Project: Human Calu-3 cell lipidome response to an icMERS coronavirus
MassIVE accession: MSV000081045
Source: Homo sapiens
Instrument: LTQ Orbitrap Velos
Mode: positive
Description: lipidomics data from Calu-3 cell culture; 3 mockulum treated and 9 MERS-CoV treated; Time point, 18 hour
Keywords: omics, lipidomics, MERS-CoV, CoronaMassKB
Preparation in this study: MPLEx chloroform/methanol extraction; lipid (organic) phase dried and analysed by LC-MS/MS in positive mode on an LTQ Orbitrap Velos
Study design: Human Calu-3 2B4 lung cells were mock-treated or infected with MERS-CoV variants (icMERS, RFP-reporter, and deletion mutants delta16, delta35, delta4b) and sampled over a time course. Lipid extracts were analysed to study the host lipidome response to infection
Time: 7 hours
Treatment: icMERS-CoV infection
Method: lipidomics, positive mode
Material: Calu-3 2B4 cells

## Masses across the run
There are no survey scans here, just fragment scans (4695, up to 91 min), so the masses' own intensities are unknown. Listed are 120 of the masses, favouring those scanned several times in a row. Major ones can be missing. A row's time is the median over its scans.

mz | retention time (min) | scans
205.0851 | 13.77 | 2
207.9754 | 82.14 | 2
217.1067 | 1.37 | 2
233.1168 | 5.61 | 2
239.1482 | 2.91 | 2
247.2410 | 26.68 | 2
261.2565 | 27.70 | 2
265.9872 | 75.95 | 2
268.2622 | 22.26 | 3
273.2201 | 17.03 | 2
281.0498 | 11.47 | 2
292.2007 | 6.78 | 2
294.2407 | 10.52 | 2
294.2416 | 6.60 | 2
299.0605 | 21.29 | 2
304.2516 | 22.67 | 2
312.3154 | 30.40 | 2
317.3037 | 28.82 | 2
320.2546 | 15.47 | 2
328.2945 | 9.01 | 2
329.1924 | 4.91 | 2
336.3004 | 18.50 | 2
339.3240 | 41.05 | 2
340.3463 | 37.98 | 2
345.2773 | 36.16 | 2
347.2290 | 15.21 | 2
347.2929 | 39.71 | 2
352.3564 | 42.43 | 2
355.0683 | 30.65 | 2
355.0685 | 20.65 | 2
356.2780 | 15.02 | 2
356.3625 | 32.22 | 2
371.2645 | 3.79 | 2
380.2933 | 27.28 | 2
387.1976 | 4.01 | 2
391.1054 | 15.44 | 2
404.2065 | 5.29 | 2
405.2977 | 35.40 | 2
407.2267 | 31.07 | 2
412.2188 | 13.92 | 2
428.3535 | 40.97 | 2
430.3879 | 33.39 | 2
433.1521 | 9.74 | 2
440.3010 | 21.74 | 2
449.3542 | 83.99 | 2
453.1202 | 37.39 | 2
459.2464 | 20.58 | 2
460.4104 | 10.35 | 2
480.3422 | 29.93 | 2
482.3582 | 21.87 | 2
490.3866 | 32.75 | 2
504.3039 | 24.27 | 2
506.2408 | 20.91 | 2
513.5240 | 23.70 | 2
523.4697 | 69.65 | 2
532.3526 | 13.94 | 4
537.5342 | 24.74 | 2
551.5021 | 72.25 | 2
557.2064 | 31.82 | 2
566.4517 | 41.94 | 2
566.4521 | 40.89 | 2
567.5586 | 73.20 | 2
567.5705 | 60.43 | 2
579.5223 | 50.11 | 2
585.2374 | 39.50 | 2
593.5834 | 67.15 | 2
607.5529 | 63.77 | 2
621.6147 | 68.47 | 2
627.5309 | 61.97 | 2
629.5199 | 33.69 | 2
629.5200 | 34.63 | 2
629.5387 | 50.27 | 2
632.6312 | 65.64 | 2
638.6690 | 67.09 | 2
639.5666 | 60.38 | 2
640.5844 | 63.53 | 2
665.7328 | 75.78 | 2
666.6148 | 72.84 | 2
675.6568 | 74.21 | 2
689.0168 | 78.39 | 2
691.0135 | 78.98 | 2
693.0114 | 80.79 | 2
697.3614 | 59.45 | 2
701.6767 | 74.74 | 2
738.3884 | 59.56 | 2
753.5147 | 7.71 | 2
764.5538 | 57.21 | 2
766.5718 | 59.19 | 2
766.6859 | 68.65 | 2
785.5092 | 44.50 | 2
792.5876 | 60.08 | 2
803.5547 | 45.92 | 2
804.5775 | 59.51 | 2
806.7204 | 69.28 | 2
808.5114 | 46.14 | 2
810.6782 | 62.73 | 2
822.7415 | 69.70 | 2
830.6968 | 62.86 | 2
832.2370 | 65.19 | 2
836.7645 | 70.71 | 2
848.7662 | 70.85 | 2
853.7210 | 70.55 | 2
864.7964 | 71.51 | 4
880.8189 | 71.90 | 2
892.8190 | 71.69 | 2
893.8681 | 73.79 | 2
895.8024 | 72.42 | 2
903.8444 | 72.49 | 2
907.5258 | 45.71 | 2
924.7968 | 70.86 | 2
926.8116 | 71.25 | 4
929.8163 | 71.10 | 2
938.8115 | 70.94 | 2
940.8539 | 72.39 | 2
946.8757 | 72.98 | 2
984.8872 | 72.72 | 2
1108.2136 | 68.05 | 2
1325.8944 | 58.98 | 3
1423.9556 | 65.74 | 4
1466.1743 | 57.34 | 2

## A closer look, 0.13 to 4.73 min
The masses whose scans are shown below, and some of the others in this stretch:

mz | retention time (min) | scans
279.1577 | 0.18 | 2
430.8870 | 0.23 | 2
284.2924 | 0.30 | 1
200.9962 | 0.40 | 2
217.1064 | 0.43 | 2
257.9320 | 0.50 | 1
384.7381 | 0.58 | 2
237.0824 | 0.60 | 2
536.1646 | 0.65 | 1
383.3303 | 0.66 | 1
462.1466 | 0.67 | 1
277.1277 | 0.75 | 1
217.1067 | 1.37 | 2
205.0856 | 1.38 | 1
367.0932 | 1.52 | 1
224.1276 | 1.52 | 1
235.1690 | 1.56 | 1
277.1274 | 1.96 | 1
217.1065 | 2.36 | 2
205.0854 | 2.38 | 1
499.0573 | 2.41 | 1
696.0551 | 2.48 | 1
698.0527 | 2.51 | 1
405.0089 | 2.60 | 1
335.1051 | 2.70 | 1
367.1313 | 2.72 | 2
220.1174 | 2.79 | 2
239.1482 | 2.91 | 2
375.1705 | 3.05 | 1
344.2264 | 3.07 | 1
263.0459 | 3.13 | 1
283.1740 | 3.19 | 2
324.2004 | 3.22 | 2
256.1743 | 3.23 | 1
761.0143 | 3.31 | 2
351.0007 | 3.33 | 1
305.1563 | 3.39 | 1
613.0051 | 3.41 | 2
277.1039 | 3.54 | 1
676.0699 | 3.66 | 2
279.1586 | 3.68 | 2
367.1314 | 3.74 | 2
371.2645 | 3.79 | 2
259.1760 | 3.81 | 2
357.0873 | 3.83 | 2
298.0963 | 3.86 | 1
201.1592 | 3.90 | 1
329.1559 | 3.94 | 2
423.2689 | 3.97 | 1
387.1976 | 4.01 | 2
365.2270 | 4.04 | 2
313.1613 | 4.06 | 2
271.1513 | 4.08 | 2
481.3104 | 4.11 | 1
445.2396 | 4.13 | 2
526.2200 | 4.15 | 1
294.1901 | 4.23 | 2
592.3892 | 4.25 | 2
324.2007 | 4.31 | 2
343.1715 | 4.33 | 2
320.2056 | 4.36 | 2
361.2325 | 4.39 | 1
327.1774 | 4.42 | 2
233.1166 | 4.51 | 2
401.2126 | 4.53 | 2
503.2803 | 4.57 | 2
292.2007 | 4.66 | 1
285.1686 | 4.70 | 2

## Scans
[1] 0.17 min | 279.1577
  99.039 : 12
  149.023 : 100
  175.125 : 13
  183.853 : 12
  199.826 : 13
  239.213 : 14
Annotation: C16H23O4+; most likely C16H22O4 as [M+H]+. No structure assigned. Class: Benzene and substituted derivatives.
Assigned peaks: 149.023 = C8H5O3+
Structure candidates for C16H22O4 [M+H]+, most likely first: 0.23 Diisobutyl phthalate, CC(C)COC(=O)c1ccccc1C(=O)OCC(C)C; 0.07 Octyl hydrogen phthalate, CCCCCCCCOC(=O)c1ccccc1C(=O)O; 0.05 Dibutyl phthalate, CCCCOC(=O)c1ccccc1C(=O)OCCCC; 0.65 something else

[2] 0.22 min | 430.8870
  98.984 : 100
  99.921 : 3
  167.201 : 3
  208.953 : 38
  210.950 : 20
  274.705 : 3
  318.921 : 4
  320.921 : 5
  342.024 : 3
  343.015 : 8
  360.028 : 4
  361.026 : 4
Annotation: Likely inorganic or metal-containing ion.

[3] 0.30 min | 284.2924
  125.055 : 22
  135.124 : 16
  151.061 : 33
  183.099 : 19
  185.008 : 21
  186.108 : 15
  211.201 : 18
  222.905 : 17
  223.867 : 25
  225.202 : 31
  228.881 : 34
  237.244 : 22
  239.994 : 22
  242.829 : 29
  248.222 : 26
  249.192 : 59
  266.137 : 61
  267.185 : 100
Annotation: Ion formula probably C18H38NO+. A better scan would help confirm this. Some main peaks are unassigned, so the spectrum may be mixed.

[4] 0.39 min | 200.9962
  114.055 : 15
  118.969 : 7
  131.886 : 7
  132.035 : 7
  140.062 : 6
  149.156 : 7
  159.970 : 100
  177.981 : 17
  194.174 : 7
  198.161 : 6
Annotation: Likely inorganic or metal-containing ion.

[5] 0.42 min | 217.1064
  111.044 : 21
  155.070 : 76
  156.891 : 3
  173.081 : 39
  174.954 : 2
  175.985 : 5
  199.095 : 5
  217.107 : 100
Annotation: Candidate ion formulas, none certain: C10H17O5+, score 0.85. If right, neutral C10H16O5, [M+H]+. If C10H17O5+: assigned ions: 173.081 C8H13O4+, 155.070 C8H11O3+, 111.044 C6H7O2+. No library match.

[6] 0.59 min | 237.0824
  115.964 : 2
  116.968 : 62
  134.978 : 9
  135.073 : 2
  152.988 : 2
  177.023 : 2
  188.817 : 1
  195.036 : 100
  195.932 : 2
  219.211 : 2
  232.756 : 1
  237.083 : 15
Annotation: Likely inorganic or metal-containing ion.

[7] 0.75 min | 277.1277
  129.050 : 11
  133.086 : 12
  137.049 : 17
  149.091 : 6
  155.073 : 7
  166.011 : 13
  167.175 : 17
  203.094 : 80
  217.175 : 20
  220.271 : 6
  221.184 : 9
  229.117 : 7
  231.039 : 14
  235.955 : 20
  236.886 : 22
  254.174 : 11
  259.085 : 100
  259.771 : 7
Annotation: By mass alone: 149.091 C5H13N2O3+, 133.086 C6H13O3+. No confident formula. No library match.

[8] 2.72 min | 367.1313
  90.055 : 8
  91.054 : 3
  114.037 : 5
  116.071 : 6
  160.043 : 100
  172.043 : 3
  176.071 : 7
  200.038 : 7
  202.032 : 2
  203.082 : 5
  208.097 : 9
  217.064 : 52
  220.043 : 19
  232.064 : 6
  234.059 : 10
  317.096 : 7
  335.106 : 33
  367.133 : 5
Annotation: [M+H]+ of C17H22N2O5S, probably COC(=O)C(NC(=O)Cc1ccccc1)C1NC(C(=O)O)C(C)(C)S1. Class: Carboxylic acids and derivatives.
Assigned peaks: 90.055 = C3H8NO2+; 114.037 = C5H8NS+; 116.071 = C5H10NO2+; 160.043 = C6H10NO2S+ from *C1NC(C(=O)O)C(C)(C)S1; 176.071 = C10H10NO2+; 200.038 = C8H10NO3S+; 203.082 = C11H11N2O2+; 208.097 = C11H14NO3+ from *C(NC(=O)Cc1ccccc1)C(=O)OC; 220.043 = C11H10NO2S+; 232.064 = C9H14NO4S+ from *C(C(=O)OC)C1NC(C(=O)O)C(C)(C)S1; 234.059 = C12H12NO2S+; 317.096 = C16H17N2O3S+; 335.106 = C16H19N2O4S+; 367.133 = C17H23N2O5S+ (precursor)
Structure candidates for C17H22N2O5S [M+H]+, most likely first: 0.72 COC(=O)C(NC(=O)Cc1ccccc1)C1NC(C(=O)O)C(C)(C)S1; 0.28 something else

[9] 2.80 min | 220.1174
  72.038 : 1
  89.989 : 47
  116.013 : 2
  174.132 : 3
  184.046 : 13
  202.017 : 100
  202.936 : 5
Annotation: Composition C9H18NO5+; not identified further. A better scan would help confirm this. Some main peaks are unassigned, so the spectrum may be mixed.

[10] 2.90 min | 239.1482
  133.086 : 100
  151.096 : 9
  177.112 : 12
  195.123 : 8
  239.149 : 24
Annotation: Tentatively pentaethylene glycol, OCCOCCOCCOCCOCCO (C10H22O6, [M+H]+). Class: Organooxygen compounds.
Assigned peaks: 133.086 = C6H13O3+; 151.096 = C6H15O4+; 177.112 = C8H17O4+; 195.123 = C8H19O5+; 239.149 = C10H23O6+ (precursor)
Structure candidates for C10H22O6 [M+H]+, most likely first: 0.68 pentaethylene glycol, OCCOCCOCCOCCOCCO; 0.32 something else

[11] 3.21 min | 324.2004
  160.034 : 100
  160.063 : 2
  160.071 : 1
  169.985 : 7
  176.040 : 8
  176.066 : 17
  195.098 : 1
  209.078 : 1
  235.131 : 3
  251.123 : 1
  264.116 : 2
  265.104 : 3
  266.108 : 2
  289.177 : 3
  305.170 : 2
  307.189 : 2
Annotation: Composition C14H30NO7+; not identified further. This ion alone may not settle the call.

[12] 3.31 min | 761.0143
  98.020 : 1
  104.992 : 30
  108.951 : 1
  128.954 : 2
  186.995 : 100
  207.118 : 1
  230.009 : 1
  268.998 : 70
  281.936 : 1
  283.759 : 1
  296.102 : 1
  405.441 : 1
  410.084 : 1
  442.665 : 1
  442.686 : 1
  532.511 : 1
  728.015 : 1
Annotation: Reads as salt cluster ion (C18H27O18Na10+).

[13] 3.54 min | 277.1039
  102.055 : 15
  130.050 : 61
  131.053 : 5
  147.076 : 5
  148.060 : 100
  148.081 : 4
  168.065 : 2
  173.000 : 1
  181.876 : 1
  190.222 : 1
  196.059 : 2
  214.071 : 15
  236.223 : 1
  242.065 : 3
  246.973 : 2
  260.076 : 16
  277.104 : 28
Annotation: By mass alone: 148.060 C5H10NO4+, 147.076 C5H11N2O3+, 130.050 C5H8NO3+, 102.055 C4H8NO2+. No confident formula. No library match.

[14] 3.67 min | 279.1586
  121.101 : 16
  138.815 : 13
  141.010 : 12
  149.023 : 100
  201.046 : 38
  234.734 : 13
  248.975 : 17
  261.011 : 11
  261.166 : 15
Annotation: Ion formula probably C16H23O4+. A better scan would help confirm this.

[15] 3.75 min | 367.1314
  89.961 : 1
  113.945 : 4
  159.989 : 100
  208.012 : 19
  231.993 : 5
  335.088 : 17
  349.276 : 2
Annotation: Composition C17H23N2O5S+; not identified further. A better scan would help confirm this. Some main peaks are unassigned, so the spectrum may be mixed.

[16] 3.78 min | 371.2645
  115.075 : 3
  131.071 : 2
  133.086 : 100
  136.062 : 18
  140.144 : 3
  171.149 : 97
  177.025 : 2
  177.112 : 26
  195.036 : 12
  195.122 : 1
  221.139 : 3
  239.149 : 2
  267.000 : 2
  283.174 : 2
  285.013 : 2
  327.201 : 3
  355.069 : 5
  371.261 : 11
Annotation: By mass alone: 171.149 C9H19N2O+, 136.062 C5H6N5+, 133.086 C6H13O3+. Possible markers: 136.062 (protonated adenine), 133.086 (polyethylene glycol unit). No confident formula. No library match.

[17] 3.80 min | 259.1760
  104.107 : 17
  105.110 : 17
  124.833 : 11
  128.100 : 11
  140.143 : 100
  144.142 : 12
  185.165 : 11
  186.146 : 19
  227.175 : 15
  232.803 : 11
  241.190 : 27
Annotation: By mass alone: 140.143 C9H18N+, 104.107 C5H14NO+. Possible markers: 104.107 (choline). No confident formula. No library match.

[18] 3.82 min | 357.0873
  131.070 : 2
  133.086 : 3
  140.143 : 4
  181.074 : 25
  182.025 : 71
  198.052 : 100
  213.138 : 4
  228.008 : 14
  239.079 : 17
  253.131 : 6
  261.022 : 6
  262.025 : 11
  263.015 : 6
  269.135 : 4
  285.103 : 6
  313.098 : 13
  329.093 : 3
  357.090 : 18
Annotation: Likely Penicillin G, CC1(C)SC2C(NC(=O)Cc3ccccc3)C(=O)N2C1C(=O)O or a close isomer (C16H18N2O4S, [M+Na]+). Class: Peptidomimetics.
Assigned peaks: 181.074 = C10H10N2Na+; 182.025 = C6H9NNaO2S+; 198.052 = C10H9NNaO2+; 213.138 = C14H17N2+; 228.008 = C10H7NNaO2S+; 239.079 = C12H12N2NaO2+; 253.131 = C14H18N2NaO+; 261.022 = C13H9O4S+; 285.103 = C14H18N2NaOS+; 313.098 = C15H18N2NaO2S+; 357.090 = C16H18N2NaO4S+ (precursor)

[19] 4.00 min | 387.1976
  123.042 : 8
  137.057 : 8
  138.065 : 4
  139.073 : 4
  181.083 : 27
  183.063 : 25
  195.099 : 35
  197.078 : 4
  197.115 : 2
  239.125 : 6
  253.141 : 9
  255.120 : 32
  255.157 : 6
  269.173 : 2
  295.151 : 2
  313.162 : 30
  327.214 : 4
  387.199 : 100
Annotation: C17H32NaO8+; most likely C17H32O8 as [M+Na]+. No structure assigned.
Assigned peaks: 123.042 = C5H8NaO2+; 137.057 = C6H10NaO2+; 139.073 = C6H12NaO2+; 181.083 = C8H14NaO3+; 183.063 = C7H12NaO4+; 195.099 = C9H16NaO3+; 197.078 = C8H14NaO4+; 197.115 = C9H18NaO3+; 239.125 = C11H20NaO4+; 253.141 = C12H22NaO4+; 255.120 = C11H20NaO5+; 255.157 = C12H24NaO4+; 269.173 = C13H26NaO4+; 295.151 = C14H24NaO5+; 313.162 = C14H26NaO6+; 387.199 = C17H32NaO8+ (precursor)

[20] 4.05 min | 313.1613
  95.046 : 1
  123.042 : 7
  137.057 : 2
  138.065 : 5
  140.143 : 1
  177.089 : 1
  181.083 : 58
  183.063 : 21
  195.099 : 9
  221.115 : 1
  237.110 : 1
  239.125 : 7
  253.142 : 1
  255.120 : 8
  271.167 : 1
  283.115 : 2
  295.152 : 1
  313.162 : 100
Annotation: C14H26NaO6+; most likely C14H26O6 as [M+Na]+. No structure assigned.
Assigned peaks: 123.042 = C5H8NaO2+; 137.057 = C6H10NaO2+; 181.083 = C8H14NaO3+; 183.063 = C7H12NaO4+; 195.099 = C9H16NaO3+; 239.125 = C11H20NaO4+; 255.120 = C11H20NaO5+; 313.162 = C14H26NaO6+ (precursor)

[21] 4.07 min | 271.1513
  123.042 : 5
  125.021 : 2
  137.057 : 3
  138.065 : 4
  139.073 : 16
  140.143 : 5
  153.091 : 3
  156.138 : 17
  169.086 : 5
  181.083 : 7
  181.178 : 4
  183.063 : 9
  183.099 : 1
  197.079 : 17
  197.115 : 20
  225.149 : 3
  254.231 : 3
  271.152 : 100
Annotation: By mass alone: 140.143 C9H18N+. No confident formula. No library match.

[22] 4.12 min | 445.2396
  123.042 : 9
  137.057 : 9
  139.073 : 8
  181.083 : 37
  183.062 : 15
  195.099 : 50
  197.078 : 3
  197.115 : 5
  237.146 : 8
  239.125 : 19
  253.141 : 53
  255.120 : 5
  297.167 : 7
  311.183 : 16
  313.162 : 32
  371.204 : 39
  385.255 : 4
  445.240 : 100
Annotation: Ion formula probably C20H38NaO9+.
Assigned peaks: 123.042 = C5H8NaO2+; 137.057 = C6H10NaO2+; 139.073 = C6H12NaO2+; 181.083 = C8H14NaO3+; 183.062 = C7H12NaO4+; 195.099 = C9H16NaO3+; 197.078 = C8H14NaO4+; 197.115 = C9H18NaO3+; 237.146 = C12H22NaO3+; 239.125 = C11H20NaO4+; 253.141 = C12H22NaO4+; 255.120 = C11H20NaO5+; 297.167 = C14H26NaO5+; 311.183 = C15H28NaO5+; 313.162 = C14H26NaO6+; 371.204 = C17H32NaO7+; 445.240 = C20H38NaO9+ (precursor)

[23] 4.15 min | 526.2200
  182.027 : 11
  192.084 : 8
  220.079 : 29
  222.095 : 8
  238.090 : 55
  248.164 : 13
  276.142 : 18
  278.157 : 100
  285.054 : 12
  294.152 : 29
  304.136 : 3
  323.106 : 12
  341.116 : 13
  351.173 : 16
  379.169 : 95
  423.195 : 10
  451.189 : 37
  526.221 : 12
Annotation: Ion formula probably C24H36N3O8S+.
Assigned peaks: 182.027 = C8H8NO2S+; 192.084 = C11H14NS+; 220.079 = C12H14NOS+; 222.095 = C12H16NOS+; 238.090 = C12H16NO2S+; 248.164 = C15H22NO2+; 276.142 = C16H22NOS+; 278.157 = C16H24NOS+; 294.152 = C16H24NO2S+; 323.106 = C15H19N2O4S+; 341.116 = C15H21N2O5S+; 351.173 = C18H27N2O3S+; 379.169 = C19H27N2O4S+; 423.195 = C21H31N2O5S+; 451.189 = C22H31N2O6S+; 526.221 = C24H36N3O8S+ (precursor)

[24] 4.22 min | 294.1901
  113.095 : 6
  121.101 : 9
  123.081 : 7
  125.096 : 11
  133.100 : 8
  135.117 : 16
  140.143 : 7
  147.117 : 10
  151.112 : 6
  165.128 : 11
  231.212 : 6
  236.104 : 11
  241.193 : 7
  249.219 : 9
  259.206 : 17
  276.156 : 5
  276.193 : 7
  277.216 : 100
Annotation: Ion formula probably C13H28NO6+. This ion alone may not settle the call.

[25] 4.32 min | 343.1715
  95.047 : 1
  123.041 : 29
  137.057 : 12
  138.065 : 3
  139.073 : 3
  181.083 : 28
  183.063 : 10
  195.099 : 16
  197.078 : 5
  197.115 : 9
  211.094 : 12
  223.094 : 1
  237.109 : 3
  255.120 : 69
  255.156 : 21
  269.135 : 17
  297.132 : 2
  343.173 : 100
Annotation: Precursor loses C6H10O4 to 197.115. Candidate ion formulas, none certain: C15H28NaO7+, score 0.18. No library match.

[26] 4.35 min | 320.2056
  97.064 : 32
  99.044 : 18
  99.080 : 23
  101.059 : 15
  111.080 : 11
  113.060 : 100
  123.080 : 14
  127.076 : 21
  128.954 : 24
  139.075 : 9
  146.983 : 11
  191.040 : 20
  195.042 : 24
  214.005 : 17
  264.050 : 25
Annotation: C15H30NO6+; most likely C15H26O6 as [M+NH4]+. No structure assigned. A better scan would help confirm this.
Assigned peaks: 97.064 = C6H9O+; 99.044 = C5H7O2+; 99.080 = C6H11O+; 101.059 = C5H9O2+; 111.080 = C7H11O+; 113.060 = C6H9O2+; 123.080 = C8H11O+; 127.076 = C7H11O2+; 139.075 = C8H11O2+
Structure candidates for C15H26O6 [M+NH4]+, most likely first: 0.19 CC1(C)OCC(C2OC(C)(C)OC2C2COC(C)(C)O2)O1; 0.81 something else

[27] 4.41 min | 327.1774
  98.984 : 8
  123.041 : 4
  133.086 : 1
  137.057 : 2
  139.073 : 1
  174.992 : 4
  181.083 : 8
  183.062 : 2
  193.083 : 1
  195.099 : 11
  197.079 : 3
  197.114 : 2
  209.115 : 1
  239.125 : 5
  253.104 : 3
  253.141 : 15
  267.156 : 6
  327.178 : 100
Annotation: Precursor loses C2H4O2 to 267.156. By mass alone: 133.086 C6H13O3+. Candidate ion formulas, none certain: C15H28NaO6+, score 0.13. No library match.

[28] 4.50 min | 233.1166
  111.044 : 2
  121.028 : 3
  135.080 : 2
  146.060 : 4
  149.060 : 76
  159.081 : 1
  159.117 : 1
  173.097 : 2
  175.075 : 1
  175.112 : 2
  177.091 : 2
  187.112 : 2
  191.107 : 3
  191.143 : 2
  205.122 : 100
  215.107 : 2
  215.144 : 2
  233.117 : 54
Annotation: Composition C14H17O3+; not identified further. Class: Organooxygen compounds.
Assigned peaks: 149.060 = C9H9O2+; 205.122 = C13H17O2+; 233.117 = C14H17O3+ (precursor)

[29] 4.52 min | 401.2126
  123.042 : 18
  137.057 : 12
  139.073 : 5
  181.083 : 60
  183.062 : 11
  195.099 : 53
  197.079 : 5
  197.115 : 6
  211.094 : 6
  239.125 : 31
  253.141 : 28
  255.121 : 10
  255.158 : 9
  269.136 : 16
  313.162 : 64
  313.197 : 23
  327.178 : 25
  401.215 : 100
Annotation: Ion formula probably C18H34NaO8+.
Assigned peaks: 123.042 = C5H8NaO2+; 137.057 = C6H10NaO2+; 139.073 = C6H12NaO2+; 181.083 = C8H14NaO3+; 183.062 = C7H12NaO4+; 195.099 = C9H16NaO3+; 197.079 = C8H14NaO4+; 197.115 = C9H18NaO3+; 211.094 = C9H16NaO4+; 239.125 = C11H20NaO4+; 253.141 = C12H22NaO4+; 255.121 = C11H20NaO5+; 255.158 = C12H24NaO4+; 269.136 = C12H22NaO5+; 313.162 = C14H26NaO6+; 313.197 = C15H30NaO5+; 327.178 = C15H28NaO6+; 401.215 = C18H34NaO8+ (precursor)

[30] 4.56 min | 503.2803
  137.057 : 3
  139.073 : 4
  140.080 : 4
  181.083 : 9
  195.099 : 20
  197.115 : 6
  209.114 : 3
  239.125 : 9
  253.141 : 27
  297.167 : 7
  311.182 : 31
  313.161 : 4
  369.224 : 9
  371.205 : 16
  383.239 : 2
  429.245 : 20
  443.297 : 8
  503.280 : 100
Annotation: Candidate ion formulas, none certain: C23H44NaO10+, score 0.10. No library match.

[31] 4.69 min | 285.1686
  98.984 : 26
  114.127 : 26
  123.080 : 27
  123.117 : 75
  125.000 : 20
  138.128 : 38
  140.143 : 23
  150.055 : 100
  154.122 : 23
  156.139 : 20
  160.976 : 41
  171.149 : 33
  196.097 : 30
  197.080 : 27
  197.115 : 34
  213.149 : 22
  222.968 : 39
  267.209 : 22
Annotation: Ion formula probably C15H25O5+. A better scan would help confirm this.

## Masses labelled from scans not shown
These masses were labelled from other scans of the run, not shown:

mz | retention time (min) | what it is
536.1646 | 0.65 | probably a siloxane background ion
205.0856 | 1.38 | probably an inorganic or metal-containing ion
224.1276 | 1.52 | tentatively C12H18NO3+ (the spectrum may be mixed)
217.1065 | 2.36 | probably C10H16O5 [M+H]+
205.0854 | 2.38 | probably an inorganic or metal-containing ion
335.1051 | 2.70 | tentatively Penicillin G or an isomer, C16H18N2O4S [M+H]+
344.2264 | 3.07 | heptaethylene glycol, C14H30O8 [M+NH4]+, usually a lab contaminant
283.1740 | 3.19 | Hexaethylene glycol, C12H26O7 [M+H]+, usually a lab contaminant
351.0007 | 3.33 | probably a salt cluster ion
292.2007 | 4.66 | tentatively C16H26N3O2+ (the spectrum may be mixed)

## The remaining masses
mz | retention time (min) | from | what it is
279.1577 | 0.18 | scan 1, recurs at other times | probably C16H22O4 [M+H]+ (perhaps background, or a peak's tail)
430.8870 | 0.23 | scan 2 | probably an inorganic or metal-containing ion
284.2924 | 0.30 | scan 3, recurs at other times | tentatively C18H38NO+ (the spectrum may be mixed) (perhaps background, or a peak's tail)
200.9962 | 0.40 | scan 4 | probably an inorganic or metal-containing ion
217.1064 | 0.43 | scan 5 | unknown
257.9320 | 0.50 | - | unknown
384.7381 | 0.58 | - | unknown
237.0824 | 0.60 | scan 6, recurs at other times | probably an inorganic or metal-containing ion (perhaps background, or a peak's tail)
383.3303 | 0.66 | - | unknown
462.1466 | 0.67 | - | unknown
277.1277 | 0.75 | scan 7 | unknown
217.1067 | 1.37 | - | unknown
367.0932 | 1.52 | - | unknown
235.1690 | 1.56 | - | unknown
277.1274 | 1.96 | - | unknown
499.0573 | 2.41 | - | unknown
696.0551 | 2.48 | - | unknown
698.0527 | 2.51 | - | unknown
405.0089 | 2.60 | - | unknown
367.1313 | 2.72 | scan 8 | likely COC(=O)C(NC(=O)Cc1ccccc1)C1NC(C(=O)O)C(C)(C)S1, C17H22N2O5S [M+H]+
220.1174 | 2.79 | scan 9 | probably C9H18NO5+ (the spectrum may be mixed)
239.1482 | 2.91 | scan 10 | tentatively pentaethylene glycol, C10H22O6 [M+H]+, usually a lab contaminant
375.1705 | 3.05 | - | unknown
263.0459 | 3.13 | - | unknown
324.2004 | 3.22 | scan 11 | probably C14H30NO7+
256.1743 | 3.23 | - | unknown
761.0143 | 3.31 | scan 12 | probably a salt cluster ion
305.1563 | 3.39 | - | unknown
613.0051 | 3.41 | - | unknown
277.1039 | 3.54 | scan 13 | unknown
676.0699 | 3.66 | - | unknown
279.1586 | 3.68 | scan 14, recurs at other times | tentatively C16H23O4+ (perhaps background, or a peak's tail)
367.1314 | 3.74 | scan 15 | probably C17H23N2O5S+ (the spectrum may be mixed)
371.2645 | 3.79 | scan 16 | unknown
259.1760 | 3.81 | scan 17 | unknown
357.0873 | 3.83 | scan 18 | likely Penicillin G or an isomer, C16H18N2O4S [M+Na]+
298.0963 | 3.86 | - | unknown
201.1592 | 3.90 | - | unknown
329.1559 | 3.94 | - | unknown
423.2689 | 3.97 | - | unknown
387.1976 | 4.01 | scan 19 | probably C17H32O8 [M+Na]+
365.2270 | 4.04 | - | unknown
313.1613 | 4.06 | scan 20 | probably C14H26O6 [M+Na]+
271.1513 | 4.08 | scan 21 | unknown
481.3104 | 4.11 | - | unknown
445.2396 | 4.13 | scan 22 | tentatively C20H38NaO9+
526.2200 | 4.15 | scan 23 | tentatively C24H36N3O8S+
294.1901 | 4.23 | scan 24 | tentatively C13H28NO6+
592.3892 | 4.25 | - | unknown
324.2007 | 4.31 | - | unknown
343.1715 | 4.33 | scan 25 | unknown
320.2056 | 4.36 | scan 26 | probably C15H26O6 [M+NH4]+
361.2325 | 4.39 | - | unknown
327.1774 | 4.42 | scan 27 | unknown
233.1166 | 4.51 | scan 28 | C14H17O3+
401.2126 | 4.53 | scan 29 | tentatively C18H34NaO8+
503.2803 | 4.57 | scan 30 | unknown
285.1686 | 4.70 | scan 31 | tentatively C15H25O5+